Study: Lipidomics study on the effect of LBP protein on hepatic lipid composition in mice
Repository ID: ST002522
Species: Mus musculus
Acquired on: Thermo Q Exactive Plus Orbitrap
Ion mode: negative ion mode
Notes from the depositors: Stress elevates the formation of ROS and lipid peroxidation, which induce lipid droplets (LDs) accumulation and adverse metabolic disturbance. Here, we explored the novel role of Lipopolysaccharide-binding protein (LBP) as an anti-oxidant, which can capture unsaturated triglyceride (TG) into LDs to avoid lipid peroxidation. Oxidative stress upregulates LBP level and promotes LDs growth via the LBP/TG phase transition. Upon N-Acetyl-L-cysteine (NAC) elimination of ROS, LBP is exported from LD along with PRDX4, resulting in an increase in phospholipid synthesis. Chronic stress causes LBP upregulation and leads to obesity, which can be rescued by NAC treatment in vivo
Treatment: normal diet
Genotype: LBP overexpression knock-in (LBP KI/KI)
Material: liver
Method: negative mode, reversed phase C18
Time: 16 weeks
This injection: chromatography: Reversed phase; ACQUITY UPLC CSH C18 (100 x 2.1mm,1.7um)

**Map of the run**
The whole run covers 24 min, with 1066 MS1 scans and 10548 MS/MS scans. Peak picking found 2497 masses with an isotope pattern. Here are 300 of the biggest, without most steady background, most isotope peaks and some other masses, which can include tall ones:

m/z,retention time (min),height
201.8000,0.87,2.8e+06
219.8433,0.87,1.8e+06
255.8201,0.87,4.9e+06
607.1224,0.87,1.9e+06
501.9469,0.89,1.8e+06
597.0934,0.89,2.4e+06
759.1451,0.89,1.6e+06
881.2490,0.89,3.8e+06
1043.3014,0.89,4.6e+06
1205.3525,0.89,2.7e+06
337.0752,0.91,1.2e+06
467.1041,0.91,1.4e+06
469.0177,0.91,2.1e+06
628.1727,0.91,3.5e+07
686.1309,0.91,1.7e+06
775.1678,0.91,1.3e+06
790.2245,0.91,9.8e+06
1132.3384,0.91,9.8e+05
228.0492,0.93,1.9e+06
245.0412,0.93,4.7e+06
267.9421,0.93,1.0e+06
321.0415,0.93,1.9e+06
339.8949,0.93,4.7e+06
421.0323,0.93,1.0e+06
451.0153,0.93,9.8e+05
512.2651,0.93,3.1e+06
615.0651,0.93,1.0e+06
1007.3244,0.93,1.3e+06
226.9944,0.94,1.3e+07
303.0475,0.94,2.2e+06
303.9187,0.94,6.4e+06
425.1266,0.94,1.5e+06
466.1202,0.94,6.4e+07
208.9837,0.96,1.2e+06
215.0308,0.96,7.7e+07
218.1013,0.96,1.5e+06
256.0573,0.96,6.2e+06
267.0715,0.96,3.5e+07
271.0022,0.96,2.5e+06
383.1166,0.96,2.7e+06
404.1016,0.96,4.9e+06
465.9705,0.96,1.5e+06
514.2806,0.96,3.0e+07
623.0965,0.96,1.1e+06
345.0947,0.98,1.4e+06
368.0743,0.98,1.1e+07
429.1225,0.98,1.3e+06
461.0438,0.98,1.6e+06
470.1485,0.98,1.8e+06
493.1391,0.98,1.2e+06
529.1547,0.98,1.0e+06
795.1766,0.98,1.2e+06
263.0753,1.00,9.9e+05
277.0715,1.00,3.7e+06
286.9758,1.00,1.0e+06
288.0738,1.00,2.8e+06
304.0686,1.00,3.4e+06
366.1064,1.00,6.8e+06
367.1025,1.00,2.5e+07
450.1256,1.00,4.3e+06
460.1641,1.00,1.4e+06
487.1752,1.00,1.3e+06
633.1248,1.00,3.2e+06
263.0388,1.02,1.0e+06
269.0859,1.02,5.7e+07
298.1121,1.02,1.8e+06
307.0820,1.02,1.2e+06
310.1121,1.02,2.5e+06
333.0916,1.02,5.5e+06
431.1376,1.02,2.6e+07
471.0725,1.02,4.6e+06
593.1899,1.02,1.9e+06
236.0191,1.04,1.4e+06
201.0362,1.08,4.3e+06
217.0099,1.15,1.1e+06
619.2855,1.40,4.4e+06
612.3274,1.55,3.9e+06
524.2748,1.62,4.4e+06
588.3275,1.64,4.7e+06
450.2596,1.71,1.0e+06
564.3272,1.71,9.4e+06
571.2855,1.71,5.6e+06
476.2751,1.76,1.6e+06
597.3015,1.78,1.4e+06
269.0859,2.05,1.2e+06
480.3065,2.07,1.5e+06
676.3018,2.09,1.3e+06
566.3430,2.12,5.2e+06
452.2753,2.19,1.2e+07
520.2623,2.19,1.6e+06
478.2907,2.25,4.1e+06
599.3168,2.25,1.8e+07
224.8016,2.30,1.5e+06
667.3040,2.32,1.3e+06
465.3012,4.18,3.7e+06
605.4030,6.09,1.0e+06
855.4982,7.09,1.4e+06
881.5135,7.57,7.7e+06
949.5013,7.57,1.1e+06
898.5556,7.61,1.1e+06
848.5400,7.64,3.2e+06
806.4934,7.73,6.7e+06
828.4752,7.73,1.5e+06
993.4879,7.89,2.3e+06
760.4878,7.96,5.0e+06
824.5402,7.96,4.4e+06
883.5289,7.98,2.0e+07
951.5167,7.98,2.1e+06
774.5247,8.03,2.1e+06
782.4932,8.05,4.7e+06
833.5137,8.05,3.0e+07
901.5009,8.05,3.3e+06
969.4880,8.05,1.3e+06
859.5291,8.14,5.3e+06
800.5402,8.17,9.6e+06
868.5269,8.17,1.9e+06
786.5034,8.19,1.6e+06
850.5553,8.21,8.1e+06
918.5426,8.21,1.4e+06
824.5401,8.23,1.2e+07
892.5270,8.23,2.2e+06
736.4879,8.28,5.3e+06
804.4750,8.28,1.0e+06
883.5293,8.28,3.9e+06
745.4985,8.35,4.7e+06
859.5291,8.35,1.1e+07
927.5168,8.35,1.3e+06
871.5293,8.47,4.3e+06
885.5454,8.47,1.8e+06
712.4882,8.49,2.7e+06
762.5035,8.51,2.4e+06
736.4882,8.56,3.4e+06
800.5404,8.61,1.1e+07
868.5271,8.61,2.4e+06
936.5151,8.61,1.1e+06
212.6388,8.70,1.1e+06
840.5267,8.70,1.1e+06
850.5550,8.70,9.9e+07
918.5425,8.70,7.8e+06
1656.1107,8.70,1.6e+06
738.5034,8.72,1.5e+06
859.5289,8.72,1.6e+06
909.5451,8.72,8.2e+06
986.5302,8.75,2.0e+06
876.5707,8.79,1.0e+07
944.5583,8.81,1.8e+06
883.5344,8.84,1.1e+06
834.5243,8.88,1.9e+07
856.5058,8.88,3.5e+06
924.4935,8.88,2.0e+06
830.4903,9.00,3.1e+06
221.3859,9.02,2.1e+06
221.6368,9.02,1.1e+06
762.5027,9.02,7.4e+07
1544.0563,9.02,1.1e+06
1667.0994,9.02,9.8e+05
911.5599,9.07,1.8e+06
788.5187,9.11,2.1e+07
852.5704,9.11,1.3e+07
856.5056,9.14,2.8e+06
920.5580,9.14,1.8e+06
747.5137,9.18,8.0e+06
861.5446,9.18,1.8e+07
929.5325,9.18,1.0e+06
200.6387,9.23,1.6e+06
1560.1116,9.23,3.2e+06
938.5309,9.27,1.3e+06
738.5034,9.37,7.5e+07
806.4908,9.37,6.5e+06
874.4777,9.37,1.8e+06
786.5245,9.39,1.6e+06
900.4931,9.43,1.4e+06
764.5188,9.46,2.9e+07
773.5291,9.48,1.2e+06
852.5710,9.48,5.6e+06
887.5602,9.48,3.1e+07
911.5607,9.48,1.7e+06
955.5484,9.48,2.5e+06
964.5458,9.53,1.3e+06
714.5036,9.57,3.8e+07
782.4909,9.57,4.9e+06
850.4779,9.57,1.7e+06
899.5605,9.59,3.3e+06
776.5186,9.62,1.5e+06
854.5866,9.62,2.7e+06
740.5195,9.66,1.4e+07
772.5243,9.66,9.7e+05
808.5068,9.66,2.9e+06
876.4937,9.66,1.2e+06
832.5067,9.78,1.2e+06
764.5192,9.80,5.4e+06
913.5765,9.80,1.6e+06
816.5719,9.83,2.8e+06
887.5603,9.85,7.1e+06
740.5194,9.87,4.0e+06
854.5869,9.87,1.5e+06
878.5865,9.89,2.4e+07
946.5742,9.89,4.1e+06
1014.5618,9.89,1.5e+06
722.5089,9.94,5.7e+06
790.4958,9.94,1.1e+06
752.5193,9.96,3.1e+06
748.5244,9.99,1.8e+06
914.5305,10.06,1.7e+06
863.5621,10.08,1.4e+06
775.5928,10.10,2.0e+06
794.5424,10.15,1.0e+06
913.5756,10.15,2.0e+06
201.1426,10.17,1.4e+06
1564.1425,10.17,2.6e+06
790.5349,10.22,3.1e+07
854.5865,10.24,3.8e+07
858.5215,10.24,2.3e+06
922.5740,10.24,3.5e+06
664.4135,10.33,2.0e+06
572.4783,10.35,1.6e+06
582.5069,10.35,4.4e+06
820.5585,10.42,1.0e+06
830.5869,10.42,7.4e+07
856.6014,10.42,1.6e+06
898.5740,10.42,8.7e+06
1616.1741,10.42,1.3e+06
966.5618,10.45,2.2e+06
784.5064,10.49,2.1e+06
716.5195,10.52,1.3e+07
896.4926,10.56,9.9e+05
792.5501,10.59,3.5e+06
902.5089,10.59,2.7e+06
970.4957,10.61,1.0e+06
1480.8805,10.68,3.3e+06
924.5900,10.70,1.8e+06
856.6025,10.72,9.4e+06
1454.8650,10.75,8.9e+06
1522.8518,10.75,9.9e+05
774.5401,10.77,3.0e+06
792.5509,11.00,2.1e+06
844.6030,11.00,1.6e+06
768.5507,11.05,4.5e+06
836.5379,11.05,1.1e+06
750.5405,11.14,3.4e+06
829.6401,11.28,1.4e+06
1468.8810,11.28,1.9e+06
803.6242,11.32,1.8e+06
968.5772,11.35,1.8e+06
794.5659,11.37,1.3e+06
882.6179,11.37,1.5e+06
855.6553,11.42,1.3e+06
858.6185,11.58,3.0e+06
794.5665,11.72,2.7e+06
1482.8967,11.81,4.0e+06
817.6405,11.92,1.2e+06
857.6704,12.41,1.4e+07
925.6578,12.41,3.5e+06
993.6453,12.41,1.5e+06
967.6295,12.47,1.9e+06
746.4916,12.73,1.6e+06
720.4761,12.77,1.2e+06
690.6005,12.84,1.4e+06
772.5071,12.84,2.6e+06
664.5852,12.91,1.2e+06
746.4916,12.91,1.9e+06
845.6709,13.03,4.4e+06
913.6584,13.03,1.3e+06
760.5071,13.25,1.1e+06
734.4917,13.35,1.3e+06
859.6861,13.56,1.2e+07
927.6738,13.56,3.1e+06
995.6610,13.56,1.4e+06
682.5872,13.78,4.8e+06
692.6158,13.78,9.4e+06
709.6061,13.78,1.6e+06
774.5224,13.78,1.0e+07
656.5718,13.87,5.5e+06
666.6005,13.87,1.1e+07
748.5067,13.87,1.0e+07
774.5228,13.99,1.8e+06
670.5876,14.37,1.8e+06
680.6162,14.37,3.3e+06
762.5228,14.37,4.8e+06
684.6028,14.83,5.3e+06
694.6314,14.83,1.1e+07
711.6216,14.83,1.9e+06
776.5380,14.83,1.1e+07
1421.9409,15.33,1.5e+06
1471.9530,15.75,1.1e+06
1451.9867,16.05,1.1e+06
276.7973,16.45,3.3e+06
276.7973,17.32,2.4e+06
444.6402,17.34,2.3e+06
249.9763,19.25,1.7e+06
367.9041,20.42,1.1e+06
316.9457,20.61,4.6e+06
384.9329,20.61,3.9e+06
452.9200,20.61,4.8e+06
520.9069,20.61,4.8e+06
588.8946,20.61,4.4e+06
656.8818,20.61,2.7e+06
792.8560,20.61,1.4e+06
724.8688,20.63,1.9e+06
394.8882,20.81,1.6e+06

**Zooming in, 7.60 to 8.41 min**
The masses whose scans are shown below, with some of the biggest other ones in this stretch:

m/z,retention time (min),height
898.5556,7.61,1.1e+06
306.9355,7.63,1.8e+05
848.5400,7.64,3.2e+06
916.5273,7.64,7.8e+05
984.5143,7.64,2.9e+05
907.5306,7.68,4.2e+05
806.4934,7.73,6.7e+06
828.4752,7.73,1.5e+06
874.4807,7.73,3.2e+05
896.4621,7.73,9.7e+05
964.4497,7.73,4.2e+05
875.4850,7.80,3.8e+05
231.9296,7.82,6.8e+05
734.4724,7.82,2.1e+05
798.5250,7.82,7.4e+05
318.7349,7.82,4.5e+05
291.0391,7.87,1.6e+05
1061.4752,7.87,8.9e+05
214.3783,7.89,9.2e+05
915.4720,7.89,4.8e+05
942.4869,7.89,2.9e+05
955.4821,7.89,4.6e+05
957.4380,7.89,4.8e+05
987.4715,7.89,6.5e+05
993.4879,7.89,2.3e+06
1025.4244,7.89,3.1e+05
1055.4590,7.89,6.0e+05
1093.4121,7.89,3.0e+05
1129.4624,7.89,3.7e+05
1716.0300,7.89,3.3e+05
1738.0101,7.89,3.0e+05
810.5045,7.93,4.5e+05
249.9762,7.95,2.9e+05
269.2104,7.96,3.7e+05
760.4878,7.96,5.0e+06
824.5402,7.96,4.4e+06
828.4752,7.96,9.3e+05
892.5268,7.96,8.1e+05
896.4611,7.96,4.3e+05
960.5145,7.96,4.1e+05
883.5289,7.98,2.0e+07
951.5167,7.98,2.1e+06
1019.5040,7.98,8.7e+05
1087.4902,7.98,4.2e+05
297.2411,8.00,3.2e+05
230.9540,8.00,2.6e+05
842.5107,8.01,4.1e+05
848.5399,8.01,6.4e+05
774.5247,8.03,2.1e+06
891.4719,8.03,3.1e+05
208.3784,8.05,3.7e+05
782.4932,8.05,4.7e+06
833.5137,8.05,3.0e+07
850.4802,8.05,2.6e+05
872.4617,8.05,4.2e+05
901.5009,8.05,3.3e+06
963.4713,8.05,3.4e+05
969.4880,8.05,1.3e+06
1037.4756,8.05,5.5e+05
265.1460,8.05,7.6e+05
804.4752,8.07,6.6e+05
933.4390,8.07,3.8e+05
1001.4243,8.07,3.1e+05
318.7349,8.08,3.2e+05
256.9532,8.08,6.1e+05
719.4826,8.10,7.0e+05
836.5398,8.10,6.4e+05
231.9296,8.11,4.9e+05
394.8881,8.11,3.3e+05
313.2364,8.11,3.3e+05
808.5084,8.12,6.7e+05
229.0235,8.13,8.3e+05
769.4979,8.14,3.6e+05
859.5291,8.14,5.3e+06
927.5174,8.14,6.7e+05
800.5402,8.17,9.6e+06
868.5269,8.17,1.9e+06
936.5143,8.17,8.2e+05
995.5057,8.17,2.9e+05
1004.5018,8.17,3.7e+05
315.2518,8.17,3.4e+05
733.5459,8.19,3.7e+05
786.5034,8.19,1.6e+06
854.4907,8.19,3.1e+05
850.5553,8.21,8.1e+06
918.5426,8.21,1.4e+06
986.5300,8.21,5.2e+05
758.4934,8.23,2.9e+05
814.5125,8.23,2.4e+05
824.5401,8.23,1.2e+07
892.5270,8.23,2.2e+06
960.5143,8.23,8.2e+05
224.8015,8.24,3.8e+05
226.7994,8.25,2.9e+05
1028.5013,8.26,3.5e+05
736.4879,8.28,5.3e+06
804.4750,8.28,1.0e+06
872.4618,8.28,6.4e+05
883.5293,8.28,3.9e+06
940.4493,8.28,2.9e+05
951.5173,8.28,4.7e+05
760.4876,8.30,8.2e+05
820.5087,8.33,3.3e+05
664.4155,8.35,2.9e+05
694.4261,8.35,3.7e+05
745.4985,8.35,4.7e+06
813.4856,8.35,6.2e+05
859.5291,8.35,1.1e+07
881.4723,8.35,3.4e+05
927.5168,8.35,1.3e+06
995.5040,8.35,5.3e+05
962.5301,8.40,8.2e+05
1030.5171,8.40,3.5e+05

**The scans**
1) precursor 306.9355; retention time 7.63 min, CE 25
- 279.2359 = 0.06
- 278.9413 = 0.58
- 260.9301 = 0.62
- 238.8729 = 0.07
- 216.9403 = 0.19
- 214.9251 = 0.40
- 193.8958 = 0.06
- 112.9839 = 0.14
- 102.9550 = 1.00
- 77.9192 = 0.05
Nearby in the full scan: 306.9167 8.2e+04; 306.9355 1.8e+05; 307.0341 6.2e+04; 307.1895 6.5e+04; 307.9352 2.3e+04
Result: Likely inorganic or metal-containing ion. The spectrum may be mixed.

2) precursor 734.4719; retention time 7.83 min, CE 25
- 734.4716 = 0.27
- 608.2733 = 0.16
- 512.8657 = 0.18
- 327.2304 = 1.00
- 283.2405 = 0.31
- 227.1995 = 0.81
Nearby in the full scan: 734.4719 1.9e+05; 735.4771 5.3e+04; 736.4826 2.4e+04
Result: A weak lead: PE 36:6, C41H70NO8P, [M-H]-.
Annotated peaks: 734.4716 = C41H69NO8P- precursor; 327.2304 = C22H31O2-; 283.2405 = C21H31-; 227.1995 = C14H27O2-

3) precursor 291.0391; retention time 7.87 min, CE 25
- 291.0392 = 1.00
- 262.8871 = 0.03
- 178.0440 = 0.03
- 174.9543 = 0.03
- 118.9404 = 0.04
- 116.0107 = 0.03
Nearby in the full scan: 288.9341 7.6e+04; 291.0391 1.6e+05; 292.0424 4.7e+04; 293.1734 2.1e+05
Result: Likely inorganic or metal-containing ion.

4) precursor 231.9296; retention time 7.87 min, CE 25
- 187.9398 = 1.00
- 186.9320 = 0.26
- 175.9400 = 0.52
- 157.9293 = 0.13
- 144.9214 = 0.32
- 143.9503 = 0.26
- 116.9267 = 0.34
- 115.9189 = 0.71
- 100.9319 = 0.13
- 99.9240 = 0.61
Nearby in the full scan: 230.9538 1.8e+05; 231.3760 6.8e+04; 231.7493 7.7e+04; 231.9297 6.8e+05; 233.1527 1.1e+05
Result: Likely inorganic or metal-containing ion.

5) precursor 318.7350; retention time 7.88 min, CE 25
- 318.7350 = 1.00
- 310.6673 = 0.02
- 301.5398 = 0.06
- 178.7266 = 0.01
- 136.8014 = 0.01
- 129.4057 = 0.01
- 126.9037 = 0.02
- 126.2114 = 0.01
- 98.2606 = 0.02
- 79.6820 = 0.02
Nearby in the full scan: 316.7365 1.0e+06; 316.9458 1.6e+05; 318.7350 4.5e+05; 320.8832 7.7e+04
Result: Likely inorganic or metal-containing ion. A better scan would help confirm this.

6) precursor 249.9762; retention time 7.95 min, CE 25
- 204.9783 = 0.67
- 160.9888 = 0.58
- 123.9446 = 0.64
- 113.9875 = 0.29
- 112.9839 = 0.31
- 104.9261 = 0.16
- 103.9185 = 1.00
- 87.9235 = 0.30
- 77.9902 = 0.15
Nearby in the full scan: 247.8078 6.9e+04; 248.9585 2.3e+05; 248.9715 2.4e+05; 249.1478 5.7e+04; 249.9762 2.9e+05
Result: Likely inorganic or metal-containing ion.

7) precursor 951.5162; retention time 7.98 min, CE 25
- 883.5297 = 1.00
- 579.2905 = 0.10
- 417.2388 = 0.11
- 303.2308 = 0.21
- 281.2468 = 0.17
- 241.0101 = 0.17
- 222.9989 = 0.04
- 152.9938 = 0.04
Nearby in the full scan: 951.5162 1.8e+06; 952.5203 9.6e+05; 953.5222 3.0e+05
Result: [M-H+HCOONa]- of PI 38:5, C47H81O13P. This ion alone may not settle the call.
Annotated peaks: 883.5297 = C47H80O13P-; 303.2308 = C20H31O2-; 281.2468 = C18H33O2-

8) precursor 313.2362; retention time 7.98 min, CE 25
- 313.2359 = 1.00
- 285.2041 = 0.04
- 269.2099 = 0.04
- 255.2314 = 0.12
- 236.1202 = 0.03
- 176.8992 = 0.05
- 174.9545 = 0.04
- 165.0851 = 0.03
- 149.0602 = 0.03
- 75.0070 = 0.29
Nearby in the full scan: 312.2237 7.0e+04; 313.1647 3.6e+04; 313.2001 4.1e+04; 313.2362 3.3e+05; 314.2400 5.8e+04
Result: Ion C18H33O4-, likely [M-H]- of C18H34O4; structure open.

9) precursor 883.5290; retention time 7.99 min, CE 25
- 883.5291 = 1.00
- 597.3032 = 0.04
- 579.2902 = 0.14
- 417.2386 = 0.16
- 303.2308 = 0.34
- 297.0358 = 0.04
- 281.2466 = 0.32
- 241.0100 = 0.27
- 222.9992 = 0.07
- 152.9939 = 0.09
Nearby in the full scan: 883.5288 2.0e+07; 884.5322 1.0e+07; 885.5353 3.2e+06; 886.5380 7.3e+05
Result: Appears at about the same time as scan 7, and together they fit one molecule, C47H81O13P, as [M-H+HCOONa]- there and [M-H]- here. Fragments are those of a phosphatidylinositol. Mass fits PI 18:1_20:4, C47H81O13P, as [M-H]-.
Annotated peaks: 883.5291 = C47H80O13P- precursor; 579.2902 = C27H48O11P-; 417.2386 = C21H38O6P-; 303.2308 = C20H31O2-; 297.0358 = C9H14O9P-; 281.2466 = C18H33O2-; 241.0100 = C6H10O8P-; 222.9992 = C6H8O7P-; 152.9939 = C3H6O5P-

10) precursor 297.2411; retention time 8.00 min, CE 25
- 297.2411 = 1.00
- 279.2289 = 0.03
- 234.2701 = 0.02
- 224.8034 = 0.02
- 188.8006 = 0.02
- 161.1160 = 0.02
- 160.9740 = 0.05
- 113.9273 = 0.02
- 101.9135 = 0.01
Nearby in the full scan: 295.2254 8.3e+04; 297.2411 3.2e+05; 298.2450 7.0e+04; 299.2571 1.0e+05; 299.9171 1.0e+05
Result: The ion is C18H33O3-. A better scan would help confirm this.

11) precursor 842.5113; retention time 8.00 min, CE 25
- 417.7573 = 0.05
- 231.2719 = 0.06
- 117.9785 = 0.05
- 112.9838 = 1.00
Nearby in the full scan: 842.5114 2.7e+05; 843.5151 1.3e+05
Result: The ion is C42H78NNaO12P-. This ion alone may not settle the call.
Annotated peaks: 112.9838 = C2H2NaO4-

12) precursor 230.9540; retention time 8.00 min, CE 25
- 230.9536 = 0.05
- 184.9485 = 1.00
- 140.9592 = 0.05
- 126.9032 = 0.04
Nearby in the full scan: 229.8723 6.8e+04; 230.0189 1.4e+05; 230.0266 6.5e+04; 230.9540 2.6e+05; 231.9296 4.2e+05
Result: Likely inorganic or metal-containing ion.

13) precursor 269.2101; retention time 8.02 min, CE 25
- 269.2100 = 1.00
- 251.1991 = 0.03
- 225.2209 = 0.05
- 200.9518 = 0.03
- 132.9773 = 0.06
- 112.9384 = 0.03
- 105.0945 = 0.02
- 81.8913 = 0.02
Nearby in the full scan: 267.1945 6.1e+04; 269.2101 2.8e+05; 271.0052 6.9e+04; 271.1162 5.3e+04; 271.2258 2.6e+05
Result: The ion is C16H29O3-. A better scan would help confirm this.

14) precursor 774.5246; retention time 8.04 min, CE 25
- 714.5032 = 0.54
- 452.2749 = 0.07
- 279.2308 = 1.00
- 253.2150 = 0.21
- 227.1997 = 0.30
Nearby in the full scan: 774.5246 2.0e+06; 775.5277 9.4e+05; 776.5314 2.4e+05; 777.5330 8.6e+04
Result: Level 3: PC 32:2 | C40H76NO8P | [M+HCOO]-.
Annotated peaks: 714.5032 = C39H73NO8P-; 452.2749 = C21H43NO7P-; 279.2308 = C18H31O2-; 253.2150 = C16H29O2-; 227.1997 = C14H27O2-

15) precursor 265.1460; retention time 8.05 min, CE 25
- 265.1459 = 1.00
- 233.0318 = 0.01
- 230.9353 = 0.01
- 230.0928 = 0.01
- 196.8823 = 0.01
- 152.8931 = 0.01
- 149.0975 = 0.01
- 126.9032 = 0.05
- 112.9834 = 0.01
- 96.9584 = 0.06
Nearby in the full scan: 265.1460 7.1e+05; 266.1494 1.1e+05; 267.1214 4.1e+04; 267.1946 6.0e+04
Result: Likely inorganic or metal-containing ion.

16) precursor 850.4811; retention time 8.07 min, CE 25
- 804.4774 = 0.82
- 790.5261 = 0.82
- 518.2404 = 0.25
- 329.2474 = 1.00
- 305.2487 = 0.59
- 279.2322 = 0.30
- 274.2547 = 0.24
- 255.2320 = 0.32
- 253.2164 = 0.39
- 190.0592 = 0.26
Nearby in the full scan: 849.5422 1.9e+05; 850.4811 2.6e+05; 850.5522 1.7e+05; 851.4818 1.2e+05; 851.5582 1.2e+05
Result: Tentative composition C43H72F3NO10P-. This ion alone may not settle the call.

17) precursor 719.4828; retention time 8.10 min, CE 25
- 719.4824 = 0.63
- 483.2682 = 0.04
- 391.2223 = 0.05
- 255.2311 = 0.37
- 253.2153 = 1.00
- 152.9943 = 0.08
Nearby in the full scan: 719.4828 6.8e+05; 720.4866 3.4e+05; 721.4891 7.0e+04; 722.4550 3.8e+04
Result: Level 3: PG 16:0_16:1 | C38H73O10P | [M-H]-.
Annotated peaks: 719.4824 = C38H72O10P- precursor; 483.2682 = C22H44O9P-; 391.2223 = C19H36O6P-; 255.2311 = C16H31O2-; 253.2153 = C16H29O2-; 152.9943 = C3H6O5P-

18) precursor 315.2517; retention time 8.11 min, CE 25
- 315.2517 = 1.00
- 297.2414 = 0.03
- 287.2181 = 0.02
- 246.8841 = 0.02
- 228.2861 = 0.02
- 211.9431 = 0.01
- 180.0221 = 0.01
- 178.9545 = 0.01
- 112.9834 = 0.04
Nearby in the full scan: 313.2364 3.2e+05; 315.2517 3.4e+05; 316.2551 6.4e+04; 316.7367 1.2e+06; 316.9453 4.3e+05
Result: The ion is C18H35O4-. A better scan would help confirm this.

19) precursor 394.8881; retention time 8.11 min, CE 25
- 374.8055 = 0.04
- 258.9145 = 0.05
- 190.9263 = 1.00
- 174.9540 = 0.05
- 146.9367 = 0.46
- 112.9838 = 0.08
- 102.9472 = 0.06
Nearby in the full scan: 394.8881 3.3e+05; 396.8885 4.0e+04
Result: Likely inorganic or metal-containing ion.

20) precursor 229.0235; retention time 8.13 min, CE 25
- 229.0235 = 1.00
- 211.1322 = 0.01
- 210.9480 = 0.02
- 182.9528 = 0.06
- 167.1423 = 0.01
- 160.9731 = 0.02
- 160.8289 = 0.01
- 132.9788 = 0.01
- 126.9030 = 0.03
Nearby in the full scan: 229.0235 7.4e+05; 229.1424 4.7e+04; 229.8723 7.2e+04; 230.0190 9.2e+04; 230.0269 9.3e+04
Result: Likely inorganic or metal-containing ion.

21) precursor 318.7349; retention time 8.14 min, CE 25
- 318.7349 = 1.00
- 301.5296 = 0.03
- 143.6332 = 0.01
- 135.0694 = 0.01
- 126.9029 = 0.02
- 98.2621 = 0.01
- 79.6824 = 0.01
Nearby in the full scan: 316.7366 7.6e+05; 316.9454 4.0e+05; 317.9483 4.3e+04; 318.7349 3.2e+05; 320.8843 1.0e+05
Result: Likely inorganic or metal-containing ion. A better scan would help confirm this.

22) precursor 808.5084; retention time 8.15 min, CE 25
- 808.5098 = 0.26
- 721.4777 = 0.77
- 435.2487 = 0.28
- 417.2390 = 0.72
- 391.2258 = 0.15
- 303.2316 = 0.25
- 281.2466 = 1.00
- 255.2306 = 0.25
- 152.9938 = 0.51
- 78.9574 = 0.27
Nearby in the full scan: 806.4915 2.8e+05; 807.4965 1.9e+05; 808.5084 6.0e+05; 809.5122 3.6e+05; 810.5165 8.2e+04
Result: The fragments point to phosphatidylserine: PS 18:1_20:4, C44H76NO10P, [M-H]-.
Annotated peaks: 808.5098 = C44H75NO10P- precursor; 721.4777 = C41H70O8P-; 435.2487 = C21H40O7P-; 391.2258 = C26H31O3-; 303.2316 = C20H31O2-; 281.2466 = C18H33O2-; 255.2306 = C16H31O2-; 152.9938 = C3H6O5P-; 78.9574 = O3P-

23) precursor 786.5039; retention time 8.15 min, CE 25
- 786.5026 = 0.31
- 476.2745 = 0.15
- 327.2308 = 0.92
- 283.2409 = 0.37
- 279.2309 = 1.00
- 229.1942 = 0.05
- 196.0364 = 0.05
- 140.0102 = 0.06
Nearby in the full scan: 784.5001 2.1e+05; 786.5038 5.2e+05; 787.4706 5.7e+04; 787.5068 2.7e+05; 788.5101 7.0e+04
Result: Lipid: PE 18:2_22:6 (C45H74NO8P, [M-H]-).
Annotated peaks: 786.5026 = C45H73NO8P- precursor; 476.2745 = C23H43NO7P-; 327.2308 = C22H31O2-; 283.2409 = C21H31-; 279.2309 = C18H31O2-; 229.1942 = C17H25-; 196.0364 = C5H11NO5P-; 140.0102 = C2H7NO4P-

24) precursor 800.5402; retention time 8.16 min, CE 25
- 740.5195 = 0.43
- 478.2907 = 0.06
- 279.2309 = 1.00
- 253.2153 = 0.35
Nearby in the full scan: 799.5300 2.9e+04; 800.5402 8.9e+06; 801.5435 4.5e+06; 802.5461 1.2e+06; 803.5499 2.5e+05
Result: The fragments point to phosphatidylcholine: PC 16:1_18:2, C42H78NO8P, [M+HCOO]-.
Annotated peaks: 740.5195 = C41H75NO8P-; 478.2907 = C23H45NO7P-; 279.2309 = C18H31O2-; 253.2153 = C16H29O2-

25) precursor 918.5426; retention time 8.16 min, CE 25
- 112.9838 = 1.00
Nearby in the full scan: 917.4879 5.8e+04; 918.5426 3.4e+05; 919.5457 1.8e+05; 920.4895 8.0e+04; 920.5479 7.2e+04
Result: The ion is C48H82NNaO12P-. This ion alone may not settle the call.
Annotated peaks: 112.9838 = C2H2NaO4-

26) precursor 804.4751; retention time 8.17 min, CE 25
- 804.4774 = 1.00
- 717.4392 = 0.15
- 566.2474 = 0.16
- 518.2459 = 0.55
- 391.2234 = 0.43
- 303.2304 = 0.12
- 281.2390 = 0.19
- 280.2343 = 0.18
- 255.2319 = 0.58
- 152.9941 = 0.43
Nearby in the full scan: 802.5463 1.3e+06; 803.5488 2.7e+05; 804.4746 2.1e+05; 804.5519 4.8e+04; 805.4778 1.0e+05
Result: Appears at about the same time as scan 16, and together they fit one molecule, C42H71F3NO8P, as [M+HCOO]- there and [M-H]- here. Going by this scan only: [M+Na-2H]- of PS 36:4, C42H74NO10P. This ion alone may not settle the call.
Annotated peaks: 804.4774 = C42H72NNaO10P- precursor; 518.2459 = C22H42NNaO9P-; 303.2304 = C20H31O2-; 255.2319 = C16H31O2-

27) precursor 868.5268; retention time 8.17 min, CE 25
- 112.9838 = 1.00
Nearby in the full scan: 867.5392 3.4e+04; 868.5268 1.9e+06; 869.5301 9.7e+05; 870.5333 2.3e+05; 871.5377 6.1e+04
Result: Appears at about the same time as scan 24, and the two masses fit one molecule, C42H78NO8P, as [M+HCOO]- there and [M+HCOO+HCOONa]- here. So this ion is probably C44H80NNaO12P-.
Annotated peaks: 112.9838 = C2H2NaO4-

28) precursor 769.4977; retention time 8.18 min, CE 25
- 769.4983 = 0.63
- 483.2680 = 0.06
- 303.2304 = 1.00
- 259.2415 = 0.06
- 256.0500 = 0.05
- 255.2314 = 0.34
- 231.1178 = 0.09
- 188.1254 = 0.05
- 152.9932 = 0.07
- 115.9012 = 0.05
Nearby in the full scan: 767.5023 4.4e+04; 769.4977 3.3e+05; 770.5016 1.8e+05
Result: PG 16:0_20:4, C42H75O10P, [M-H]-; phosphatidylglycerol (or its isomer BMP) by its class-specific fragments.
Annotated peaks: 769.4983 = C42H74O10P- precursor; 483.2680 = C22H44O9P-; 303.2304 = C20H31O2-; 259.2415 = C19H31-; 255.2314 = C16H31O2-

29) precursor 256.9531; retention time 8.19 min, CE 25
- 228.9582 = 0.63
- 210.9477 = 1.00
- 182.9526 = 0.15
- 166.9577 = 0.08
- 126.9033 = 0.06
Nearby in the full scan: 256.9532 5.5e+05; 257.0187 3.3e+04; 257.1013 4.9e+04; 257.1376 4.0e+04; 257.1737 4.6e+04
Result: Likely inorganic or metal-containing ion.

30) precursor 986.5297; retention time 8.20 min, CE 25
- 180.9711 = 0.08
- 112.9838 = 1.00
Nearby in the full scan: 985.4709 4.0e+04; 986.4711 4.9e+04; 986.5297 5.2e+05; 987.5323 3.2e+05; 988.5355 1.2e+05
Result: Tentative composition C51H82NNaO14P-. This ion alone may not settle the call.
Annotated peaks: 112.9838 = C2H2NaO4-

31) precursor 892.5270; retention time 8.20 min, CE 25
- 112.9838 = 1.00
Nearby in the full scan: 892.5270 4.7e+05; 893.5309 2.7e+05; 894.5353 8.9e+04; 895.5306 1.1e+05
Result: The ion is C46H80NNaO12P-. This ion alone may not settle the call.
Annotated peaks: 112.9838 = C2H2NaO4-

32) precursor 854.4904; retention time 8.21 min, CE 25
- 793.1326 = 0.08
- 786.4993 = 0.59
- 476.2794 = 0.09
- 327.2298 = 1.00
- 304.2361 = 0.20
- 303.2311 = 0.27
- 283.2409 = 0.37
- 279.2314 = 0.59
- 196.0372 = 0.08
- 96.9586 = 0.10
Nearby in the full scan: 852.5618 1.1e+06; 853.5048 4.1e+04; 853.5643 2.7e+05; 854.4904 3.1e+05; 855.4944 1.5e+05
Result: Comes out with scan 23, and together they fit one molecule, C45H74NO8P, as [M-H]- there and [M-H+HCOONa]- here. Likely the lipid PE 40:8 (C45H74NO8P, [M-H+HCOONa]-). This ion alone may not settle the call.
Annotated peaks: 327.2298 = C22H31O2-; 303.2311 = C20H31O2-; 283.2409 = C21H31-; 279.2314 = C18H31O2-

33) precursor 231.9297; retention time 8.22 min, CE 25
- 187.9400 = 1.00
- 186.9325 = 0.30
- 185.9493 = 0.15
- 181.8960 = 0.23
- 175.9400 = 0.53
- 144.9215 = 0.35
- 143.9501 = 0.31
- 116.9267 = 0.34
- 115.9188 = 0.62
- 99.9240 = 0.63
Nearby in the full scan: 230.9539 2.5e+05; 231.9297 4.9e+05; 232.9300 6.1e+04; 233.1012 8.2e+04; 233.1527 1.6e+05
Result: Likely inorganic or metal-containing ion.

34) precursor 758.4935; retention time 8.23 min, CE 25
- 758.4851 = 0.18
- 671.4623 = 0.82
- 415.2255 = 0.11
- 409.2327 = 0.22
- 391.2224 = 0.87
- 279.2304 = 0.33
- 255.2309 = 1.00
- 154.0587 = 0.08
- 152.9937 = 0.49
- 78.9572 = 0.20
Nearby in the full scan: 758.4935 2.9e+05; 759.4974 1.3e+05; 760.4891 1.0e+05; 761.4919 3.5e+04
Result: Level 3: PS 16:0_18:2 | C40H74NO10P | [M-H]-.
Annotated peaks: 758.4851 = C40H73NO10P- precursor; 671.4623 = C37H68O8P-; 415.2255 = C28H31O3-; 409.2327 = C19H38O7P-; 391.2224 = C19H36O6P-; 279.2304 = C18H31O2-; 255.2309 = C16H31O2-; 152.9937 = C3H6O5P-

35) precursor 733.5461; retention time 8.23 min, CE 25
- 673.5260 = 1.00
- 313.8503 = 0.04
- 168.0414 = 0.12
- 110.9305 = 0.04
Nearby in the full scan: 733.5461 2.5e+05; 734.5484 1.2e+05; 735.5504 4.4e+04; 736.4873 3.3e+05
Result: Level 3: SM 33:1;O2 | C38H77N2O6P | [M+HCOO]-.
Annotated peaks: 168.0414 = C4H11NO4P-

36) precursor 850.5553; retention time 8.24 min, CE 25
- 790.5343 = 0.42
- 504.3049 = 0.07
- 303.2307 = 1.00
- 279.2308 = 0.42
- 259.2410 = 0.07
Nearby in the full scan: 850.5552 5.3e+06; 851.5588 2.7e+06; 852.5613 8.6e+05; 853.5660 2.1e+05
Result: Level 3: PC 18:2_20:4 | C46H80NO8P | [M+HCOO]-.
Annotated peaks: 790.5343 = C45H77NO8P-; 504.3049 = C25H47NO7P-; 303.2307 = C20H31O2-; 279.2308 = C18H31O2-; 259.2410 = C19H31-

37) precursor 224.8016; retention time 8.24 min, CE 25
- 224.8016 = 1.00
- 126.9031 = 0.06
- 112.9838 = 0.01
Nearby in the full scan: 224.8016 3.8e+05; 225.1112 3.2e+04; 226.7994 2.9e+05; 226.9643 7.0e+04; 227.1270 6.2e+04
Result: Likely inorganic or metal-containing ion. A better scan would help confirm this.

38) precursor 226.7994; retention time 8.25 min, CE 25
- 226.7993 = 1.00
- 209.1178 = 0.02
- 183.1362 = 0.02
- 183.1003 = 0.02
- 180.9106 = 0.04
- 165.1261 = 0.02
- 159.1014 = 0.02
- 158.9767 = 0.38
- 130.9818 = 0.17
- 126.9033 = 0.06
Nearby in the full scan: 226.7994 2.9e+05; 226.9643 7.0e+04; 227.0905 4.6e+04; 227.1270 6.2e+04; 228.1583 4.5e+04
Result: Likely inorganic or metal-containing ion.

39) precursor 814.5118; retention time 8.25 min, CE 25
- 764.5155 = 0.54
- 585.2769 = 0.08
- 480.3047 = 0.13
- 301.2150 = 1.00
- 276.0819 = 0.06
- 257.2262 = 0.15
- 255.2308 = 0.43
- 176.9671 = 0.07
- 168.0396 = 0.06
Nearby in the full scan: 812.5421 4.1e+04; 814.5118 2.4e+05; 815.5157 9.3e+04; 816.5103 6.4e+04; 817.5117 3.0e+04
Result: Tentative composition C44H78ClNO8P-. Likely class: Glycerophospholipids.
Annotated peaks: 301.2150 = C20H29O2-; 257.2262 = C19H29-; 255.2308 = C16H31O2-

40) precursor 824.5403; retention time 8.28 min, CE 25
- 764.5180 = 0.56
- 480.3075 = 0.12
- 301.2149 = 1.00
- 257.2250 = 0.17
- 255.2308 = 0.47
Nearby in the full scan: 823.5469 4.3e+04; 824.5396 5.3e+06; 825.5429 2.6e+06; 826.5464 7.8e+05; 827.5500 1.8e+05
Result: Elutes with scan 39, and the two masses fit one molecule, C44H78NO8P, as [M+Cl]- there and [M+HCOO]- here. Lipid: PC 16:0_20:5 (C44H78NO8P, [M+HCOO]-).
Annotated peaks: 764.5180 = C43H75NO8P-; 301.2149 = C20H29O2-; 257.2250 = C19H29-; 255.2308 = C16H31O2-

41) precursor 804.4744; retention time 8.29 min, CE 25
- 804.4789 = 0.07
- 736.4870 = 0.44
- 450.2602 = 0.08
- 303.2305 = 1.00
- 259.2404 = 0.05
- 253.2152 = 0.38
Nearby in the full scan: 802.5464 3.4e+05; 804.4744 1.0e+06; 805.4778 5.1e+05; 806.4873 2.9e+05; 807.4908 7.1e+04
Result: A weak lead: PE 36:5, C41H72NO8P, [M-H+HCOONa]-. This ion alone may not settle the call.
Annotated peaks: 804.4789 = C42H72NNaO10P- precursor; 736.4870 = C41H71NO8P-; 303.2305 = C20H31O2-; 259.2404 = C19H31-; 253.2152 = C16H29O2-

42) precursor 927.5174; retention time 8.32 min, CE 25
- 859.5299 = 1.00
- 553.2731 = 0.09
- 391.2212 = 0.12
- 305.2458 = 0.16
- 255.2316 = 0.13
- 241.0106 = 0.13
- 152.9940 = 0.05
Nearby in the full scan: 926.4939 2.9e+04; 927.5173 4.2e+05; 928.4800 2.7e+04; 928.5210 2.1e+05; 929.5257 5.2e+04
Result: Likely the lipid PI 36:3 (C45H81O13P, [M-H+HCOONa]-). This ion alone may not settle the call.
Annotated peaks: 859.5299 = C45H80O13P-; 305.2458 = C20H33O2-; 255.2316 = C16H31O2-

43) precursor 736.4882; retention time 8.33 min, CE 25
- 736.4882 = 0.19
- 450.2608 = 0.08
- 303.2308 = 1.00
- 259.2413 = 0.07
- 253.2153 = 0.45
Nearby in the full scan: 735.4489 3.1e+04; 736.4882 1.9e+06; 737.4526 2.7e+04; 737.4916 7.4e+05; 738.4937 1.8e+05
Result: Appears at about the same time as scan 41, and the two masses fit one molecule, C41H72NO8P, as [M-H+HCOONa]- there and [M-H]- here. phosphatidylethanolamine; PE 16:1_20:4; C41H72NO8P; [M-H]-.
Annotated peaks: 736.4882 = C41H71NO8P- precursor; 303.2308 = C20H31O2-; 259.2413 = C19H31-; 253.2153 = C16H29O2-

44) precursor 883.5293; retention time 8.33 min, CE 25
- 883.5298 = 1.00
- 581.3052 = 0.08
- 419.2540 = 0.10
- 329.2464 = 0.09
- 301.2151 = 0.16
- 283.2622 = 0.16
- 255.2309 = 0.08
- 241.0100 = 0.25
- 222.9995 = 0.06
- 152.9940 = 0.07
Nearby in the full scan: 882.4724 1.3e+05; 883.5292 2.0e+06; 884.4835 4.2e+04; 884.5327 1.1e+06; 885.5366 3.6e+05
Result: PI 38:5, C47H81O13P, [M-H]-; phosphatidylinositol by its class-specific fragments.
Annotated peaks: 883.5298 = C47H80O13P- precursor; 581.3052 = C27H50O11P-; 419.2540 = C21H40O6P-; 329.2464 = C22H33O2-; 301.2151 = C20H29O2-; 283.2622 = C18H35O2-; 255.2309 = C16H31O2-; 241.0100 = C6H10O8P-; 222.9995 = C6H8O7P-; 152.9940 = C3H6O5P-

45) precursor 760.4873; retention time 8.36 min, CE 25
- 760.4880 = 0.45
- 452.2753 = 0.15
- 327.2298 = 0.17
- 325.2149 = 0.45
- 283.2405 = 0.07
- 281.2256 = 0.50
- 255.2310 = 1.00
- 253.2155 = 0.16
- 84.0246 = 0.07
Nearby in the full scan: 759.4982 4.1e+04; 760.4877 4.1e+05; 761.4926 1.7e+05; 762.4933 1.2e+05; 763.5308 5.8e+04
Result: Ion C43H71NO8P-, likely [M-H]- of C43H72NO8P; structure open. Likely class: Glycerophospholipids.
Annotated peaks: 760.4880 = C43H71NO8P- precursor; 452.2753 = C21H43NO7P-; 327.2298 = C22H31O2-; 325.2149 = C22H29O2-; 283.2405 = C21H31-; 281.2256 = C21H29-; 255.2310 = C16H31O2-; 253.2155 = C16H29O2-

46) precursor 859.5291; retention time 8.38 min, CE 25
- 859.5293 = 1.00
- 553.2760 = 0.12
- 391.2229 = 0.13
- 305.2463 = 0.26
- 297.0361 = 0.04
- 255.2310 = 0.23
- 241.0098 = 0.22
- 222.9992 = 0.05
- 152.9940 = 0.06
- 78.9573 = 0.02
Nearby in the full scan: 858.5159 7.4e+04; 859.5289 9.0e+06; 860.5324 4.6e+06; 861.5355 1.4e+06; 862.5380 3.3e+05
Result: Appears at about the same time as scan 42, and the two masses fit one molecule, C45H81O13P, as [M-H+HCOONa]- there and [M-H]- here. Fragments are those of a phosphatidylinositol. Mass fits PI 16:0_20:3, C45H81O13P, as [M-H]-.
Annotated peaks: 859.5293 = C45H80O13P- precursor; 391.2229 = C19H36O6P-; 305.2463 = C20H33O2-; 297.0361 = C9H14O9P-; 255.2310 = C16H31O2-; 241.0098 = C6H10O8P-; 222.9992 = C6H8O7P-; 152.9940 = C3H6O5P-

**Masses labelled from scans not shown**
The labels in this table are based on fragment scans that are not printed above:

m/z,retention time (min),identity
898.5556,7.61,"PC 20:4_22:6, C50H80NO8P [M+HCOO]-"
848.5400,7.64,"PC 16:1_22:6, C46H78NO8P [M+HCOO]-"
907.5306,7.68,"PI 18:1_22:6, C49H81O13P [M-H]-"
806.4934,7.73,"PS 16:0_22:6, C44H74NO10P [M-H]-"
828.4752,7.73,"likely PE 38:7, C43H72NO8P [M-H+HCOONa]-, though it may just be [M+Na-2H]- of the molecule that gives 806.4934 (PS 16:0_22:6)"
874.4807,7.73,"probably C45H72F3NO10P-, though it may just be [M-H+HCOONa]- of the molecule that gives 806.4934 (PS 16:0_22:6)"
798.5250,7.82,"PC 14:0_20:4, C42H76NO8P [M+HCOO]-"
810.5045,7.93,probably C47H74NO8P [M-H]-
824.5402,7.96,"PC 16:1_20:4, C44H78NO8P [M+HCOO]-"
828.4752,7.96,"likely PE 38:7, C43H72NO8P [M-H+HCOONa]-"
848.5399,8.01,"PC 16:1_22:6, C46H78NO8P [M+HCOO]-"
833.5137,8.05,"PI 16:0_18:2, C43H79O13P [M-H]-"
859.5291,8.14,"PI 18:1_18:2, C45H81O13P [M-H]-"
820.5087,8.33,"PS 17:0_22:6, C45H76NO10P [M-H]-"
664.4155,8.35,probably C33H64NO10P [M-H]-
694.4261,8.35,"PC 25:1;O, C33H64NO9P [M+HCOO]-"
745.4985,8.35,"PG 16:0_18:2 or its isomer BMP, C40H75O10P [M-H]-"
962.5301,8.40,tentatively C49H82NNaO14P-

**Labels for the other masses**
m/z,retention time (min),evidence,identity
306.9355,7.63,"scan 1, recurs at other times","probably an inorganic or metal-containing ion (perhaps background, or a peak's tail)"
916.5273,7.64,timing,probably [M+HCOO+HCOONa]- of the molecule that gives 848.5400 (PC 16:1_22:6)
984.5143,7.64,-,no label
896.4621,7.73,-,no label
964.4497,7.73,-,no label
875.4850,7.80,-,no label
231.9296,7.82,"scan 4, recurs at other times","probably an inorganic or metal-containing ion (perhaps background, or a peak's tail)"
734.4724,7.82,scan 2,"tentatively PE 36:6, C41H70NO8P [M-H]-"
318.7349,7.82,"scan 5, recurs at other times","probably an inorganic or metal-containing ion (perhaps background, or a peak's tail)"
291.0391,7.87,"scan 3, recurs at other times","probably an inorganic or metal-containing ion (perhaps background, or a peak's tail)"
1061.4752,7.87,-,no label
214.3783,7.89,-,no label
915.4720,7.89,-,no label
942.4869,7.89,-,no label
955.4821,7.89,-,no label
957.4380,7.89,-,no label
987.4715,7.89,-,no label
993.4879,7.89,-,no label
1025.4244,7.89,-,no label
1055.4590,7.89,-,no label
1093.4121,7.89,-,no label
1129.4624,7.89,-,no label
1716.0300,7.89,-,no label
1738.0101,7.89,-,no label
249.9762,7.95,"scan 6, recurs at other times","probably an inorganic or metal-containing ion (perhaps background, or a peak's tail)"
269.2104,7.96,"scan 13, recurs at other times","probably C16H29O3- (perhaps background, or a peak's tail)"
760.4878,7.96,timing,probably [M-H]- of the molecule that gives 828.4752 (likely PE 38:7)
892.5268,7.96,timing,probably [M+HCOO+HCOONa]- of the molecule that gives 824.5402 (PC 16:1_20:4)
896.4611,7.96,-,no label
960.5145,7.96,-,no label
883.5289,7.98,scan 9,"PI 18:1_20:4, C47H81O13P [M-H]-"
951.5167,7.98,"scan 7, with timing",probably [M-H+HCOONa]- of the molecule that gives 883.5289 (PI 18:1_20:4)
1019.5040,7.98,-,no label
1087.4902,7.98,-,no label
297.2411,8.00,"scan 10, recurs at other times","probably C18H33O3- (perhaps background, or a peak's tail)"
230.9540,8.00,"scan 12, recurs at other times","probably an inorganic or metal-containing ion (perhaps background, or a peak's tail)"
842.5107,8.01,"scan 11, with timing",probably [M+HCOO+HCOONa]- of the molecule that gives 774.5247 (PC 32:2)
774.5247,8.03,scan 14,"PC 32:2, C40H76NO8P [M+HCOO]-"
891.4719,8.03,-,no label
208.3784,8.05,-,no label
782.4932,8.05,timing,probably [M-H]- of the molecule that gives 804.4752 (likely PS 36:4)
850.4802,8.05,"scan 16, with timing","tentatively C43H72F3NO10P-, though it may just be [M-H+HCOONa]- of the molecule that gives 804.4752 (likely PS 36:4)"
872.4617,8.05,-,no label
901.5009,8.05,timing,probably [M-H+HCOONa]- of the molecule that gives 833.5137 (PI 16:0_18:2)
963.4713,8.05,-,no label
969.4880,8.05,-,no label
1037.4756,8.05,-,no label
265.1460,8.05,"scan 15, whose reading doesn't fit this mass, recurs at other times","no label (perhaps background, or a peak's tail)"
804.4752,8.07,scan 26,"likely PS 36:4, C42H74NO10P [M+Na-2H]-"
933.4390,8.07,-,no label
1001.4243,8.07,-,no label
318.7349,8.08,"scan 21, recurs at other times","probably an inorganic or metal-containing ion (perhaps background, or a peak's tail)"
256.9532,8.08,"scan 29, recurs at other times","probably an inorganic or metal-containing ion (perhaps background, or a peak's tail)"
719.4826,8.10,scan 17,"PG 16:0_16:1 or its isomer BMP, C38H73O10P [M-H]-"
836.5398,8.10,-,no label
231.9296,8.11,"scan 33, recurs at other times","probably an inorganic or metal-containing ion (perhaps background, or a peak's tail)"
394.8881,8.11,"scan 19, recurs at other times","probably an inorganic or metal-containing ion (perhaps background, or a peak's tail)"
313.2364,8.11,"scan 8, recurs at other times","probably C18H34O4 [M-H]- (perhaps background, or a peak's tail)"
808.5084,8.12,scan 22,"PS 18:1_20:4, C44H76NO10P [M-H]-"
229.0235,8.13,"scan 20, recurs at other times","probably an inorganic or metal-containing ion (perhaps background, or a peak's tail)"
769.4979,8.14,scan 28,"PG 16:0_20:4 or its isomer BMP, C42H75O10P [M-H]-"
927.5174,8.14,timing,probably [M-H+HCOONa]- of the molecule that gives 859.5291 (PI 18:1_18:2)
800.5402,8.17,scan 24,"PC 16:1_18:2, C42H78NO8P [M+HCOO]-"
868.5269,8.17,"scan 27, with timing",probably [M+HCOO+HCOONa]- of the molecule that gives 800.5402 (PC 16:1_18:2)
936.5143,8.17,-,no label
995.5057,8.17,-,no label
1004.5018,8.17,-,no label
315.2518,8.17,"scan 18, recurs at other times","probably C18H35O4- (perhaps background, or a peak's tail)"
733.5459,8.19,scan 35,"SM 33:1;O2, C38H77N2O6P [M+HCOO]-"
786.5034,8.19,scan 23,"PE 18:2_22:6, C45H74NO8P [M-H]-"
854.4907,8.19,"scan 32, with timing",probably [M-H+HCOONa]- of the molecule that gives 786.5034 (PE 18:2_22:6)
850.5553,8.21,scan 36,"PC 18:2_20:4, C46H80NO8P [M+HCOO]-"
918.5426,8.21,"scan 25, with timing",probably [M+HCOO+HCOONa]- of the molecule that gives 850.5553 (PC 18:2_20:4)
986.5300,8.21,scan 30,tentatively C51H82NNaO14P-
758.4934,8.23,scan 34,"PS 16:0_18:2, C40H74NO10P [M-H]-"
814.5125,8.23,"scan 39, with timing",probably [M+Cl]- of the molecule that gives 824.5401 (PC 16:0_20:5)
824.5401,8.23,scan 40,"PC 16:0_20:5, C44H78NO8P [M+HCOO]-"
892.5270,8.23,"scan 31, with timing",probably [M+HCOO+HCOONa]- of the molecule that gives 824.5401 (PC 16:0_20:5)
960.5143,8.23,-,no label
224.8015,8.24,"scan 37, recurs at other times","probably an inorganic or metal-containing ion (perhaps background, or a peak's tail)"
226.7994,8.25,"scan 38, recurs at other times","probably an inorganic or metal-containing ion (perhaps background, or a peak's tail)"
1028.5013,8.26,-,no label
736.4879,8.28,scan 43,"PE 16:1_20:4, C41H72NO8P [M-H]-"
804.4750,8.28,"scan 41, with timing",probably [M-H+HCOONa]- of the molecule that gives 736.4879 (PE 16:1_20:4)
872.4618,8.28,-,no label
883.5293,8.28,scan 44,"PI 38:5, C47H81O13P [M-H]-"
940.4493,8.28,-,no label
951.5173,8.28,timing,probably [M-H+HCOONa]- of the molecule that gives 883.5293 (PI 38:5)
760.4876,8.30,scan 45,probably C43H72NO8P [M-H]-
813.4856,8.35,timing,probably [M-H+HCOONa]- of the molecule that gives 745.4985 (PG 16:0_18:2 or its isomer BMP)
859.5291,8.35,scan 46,"PI 16:0_20:3, C45H81O13P [M-H]-"
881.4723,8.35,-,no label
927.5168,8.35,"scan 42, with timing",probably [M-H+HCOONa]- of the molecule that gives 859.5291 (PI 16:0_20:3)
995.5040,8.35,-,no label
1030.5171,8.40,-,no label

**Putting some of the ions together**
- At 7.64 min, 2 masses probably come from one molecule, PC 16:1_22:6 (C46H78NO8P): 848.5400 [M+HCOO]- and 916.5273 [M+HCOO+HCOONa]-.
- At 7.96 min, 2 masses probably come from one molecule, PC 16:1_20:4 (C44H78NO8P): 824.5402 [M+HCOO]- and 892.5268 [M+HCOO+HCOONa]-.
- At 7.96 min, 2 masses probably come from one molecule, likely PE 38:7 (C43H72NO8P): 828.4752 [M-H+HCOONa]- and 760.4878 [M-H]-.
- At 7.98 min, 2 masses probably come from one molecule, PI 18:1_20:4 (C47H81O13P): 883.5289 [M-H]- and 951.5167 [M-H+HCOONa]-.
- At 8.03 min, 2 masses probably come from one molecule, PC 32:2 (C40H76NO8P): 774.5247 [M+HCOO]- and 842.5107 [M+HCOO+HCOONa]-.
- At 8.05 min, 2 masses probably come from one molecule, PI 16:0_18:2 (C43H79O13P): 833.5137 [M-H]- and 901.5009 [M-H+HCOONa]-.
- At 8.07 min, 2 masses probably come from one molecule, likely PS 36:4 (C42H74NO10P): 804.4752 [M+Na-2H]- and 782.4932 [M-H]-.
- At 8.14 min, 2 masses probably come from one molecule, PI 18:1_18:2 (C45H81O13P): 859.5291 [M-H]- and 927.5174 [M-H+HCOONa]-.
- At 8.17 min, 2 masses probably come from one molecule, PC 16:1_18:2 (C42H78NO8P): 800.5402 [M+HCOO]- and 868.5269 [M+HCOO+HCOONa]-.
- At 8.19 min, 2 masses probably come from one molecule, PE 18:2_22:6 (C45H74NO8P): 786.5034 [M-H]- and 854.4907 [M-H+HCOONa]-.
- At 8.21 min, 2 masses probably come from one molecule, PC 18:2_20:4 (C46H80NO8P): 850.5553 [M+HCOO]- and 918.5426 [M+HCOO+HCOONa]-.
- At 8.23 min, 3 masses probably come from one molecule, PC 16:0_20:5 (C44H78NO8P): 824.5401 [M+HCOO]-, 814.5125 [M+Cl]- and 892.5270 [M+HCOO+HCOONa]-.
- At 8.28 min, 2 masses probably come from one molecule, PE 16:1_20:4 (C41H72NO8P): 736.4879 [M-H]- and 804.4750 [M-H+HCOONa]-.
- At 8.28 min, 2 masses probably come from one molecule, PI 38:5 (C47H81O13P): 883.5293 [M-H]- and 951.5173 [M-H+HCOONa]-.
- At 8.35 min, 2 masses probably come from one molecule, PI 16:0_20:3 (C45H81O13P): 859.5291 [M-H]- and 927.5168 [M-H+HCOONa]-.
- At 8.35 min, 2 masses probably come from one molecule, PG 16:0_18:2 or its isomer BMP (C40H75O10P): 745.4985 [M-H]- and 813.4856 [M-H+HCOONa]-.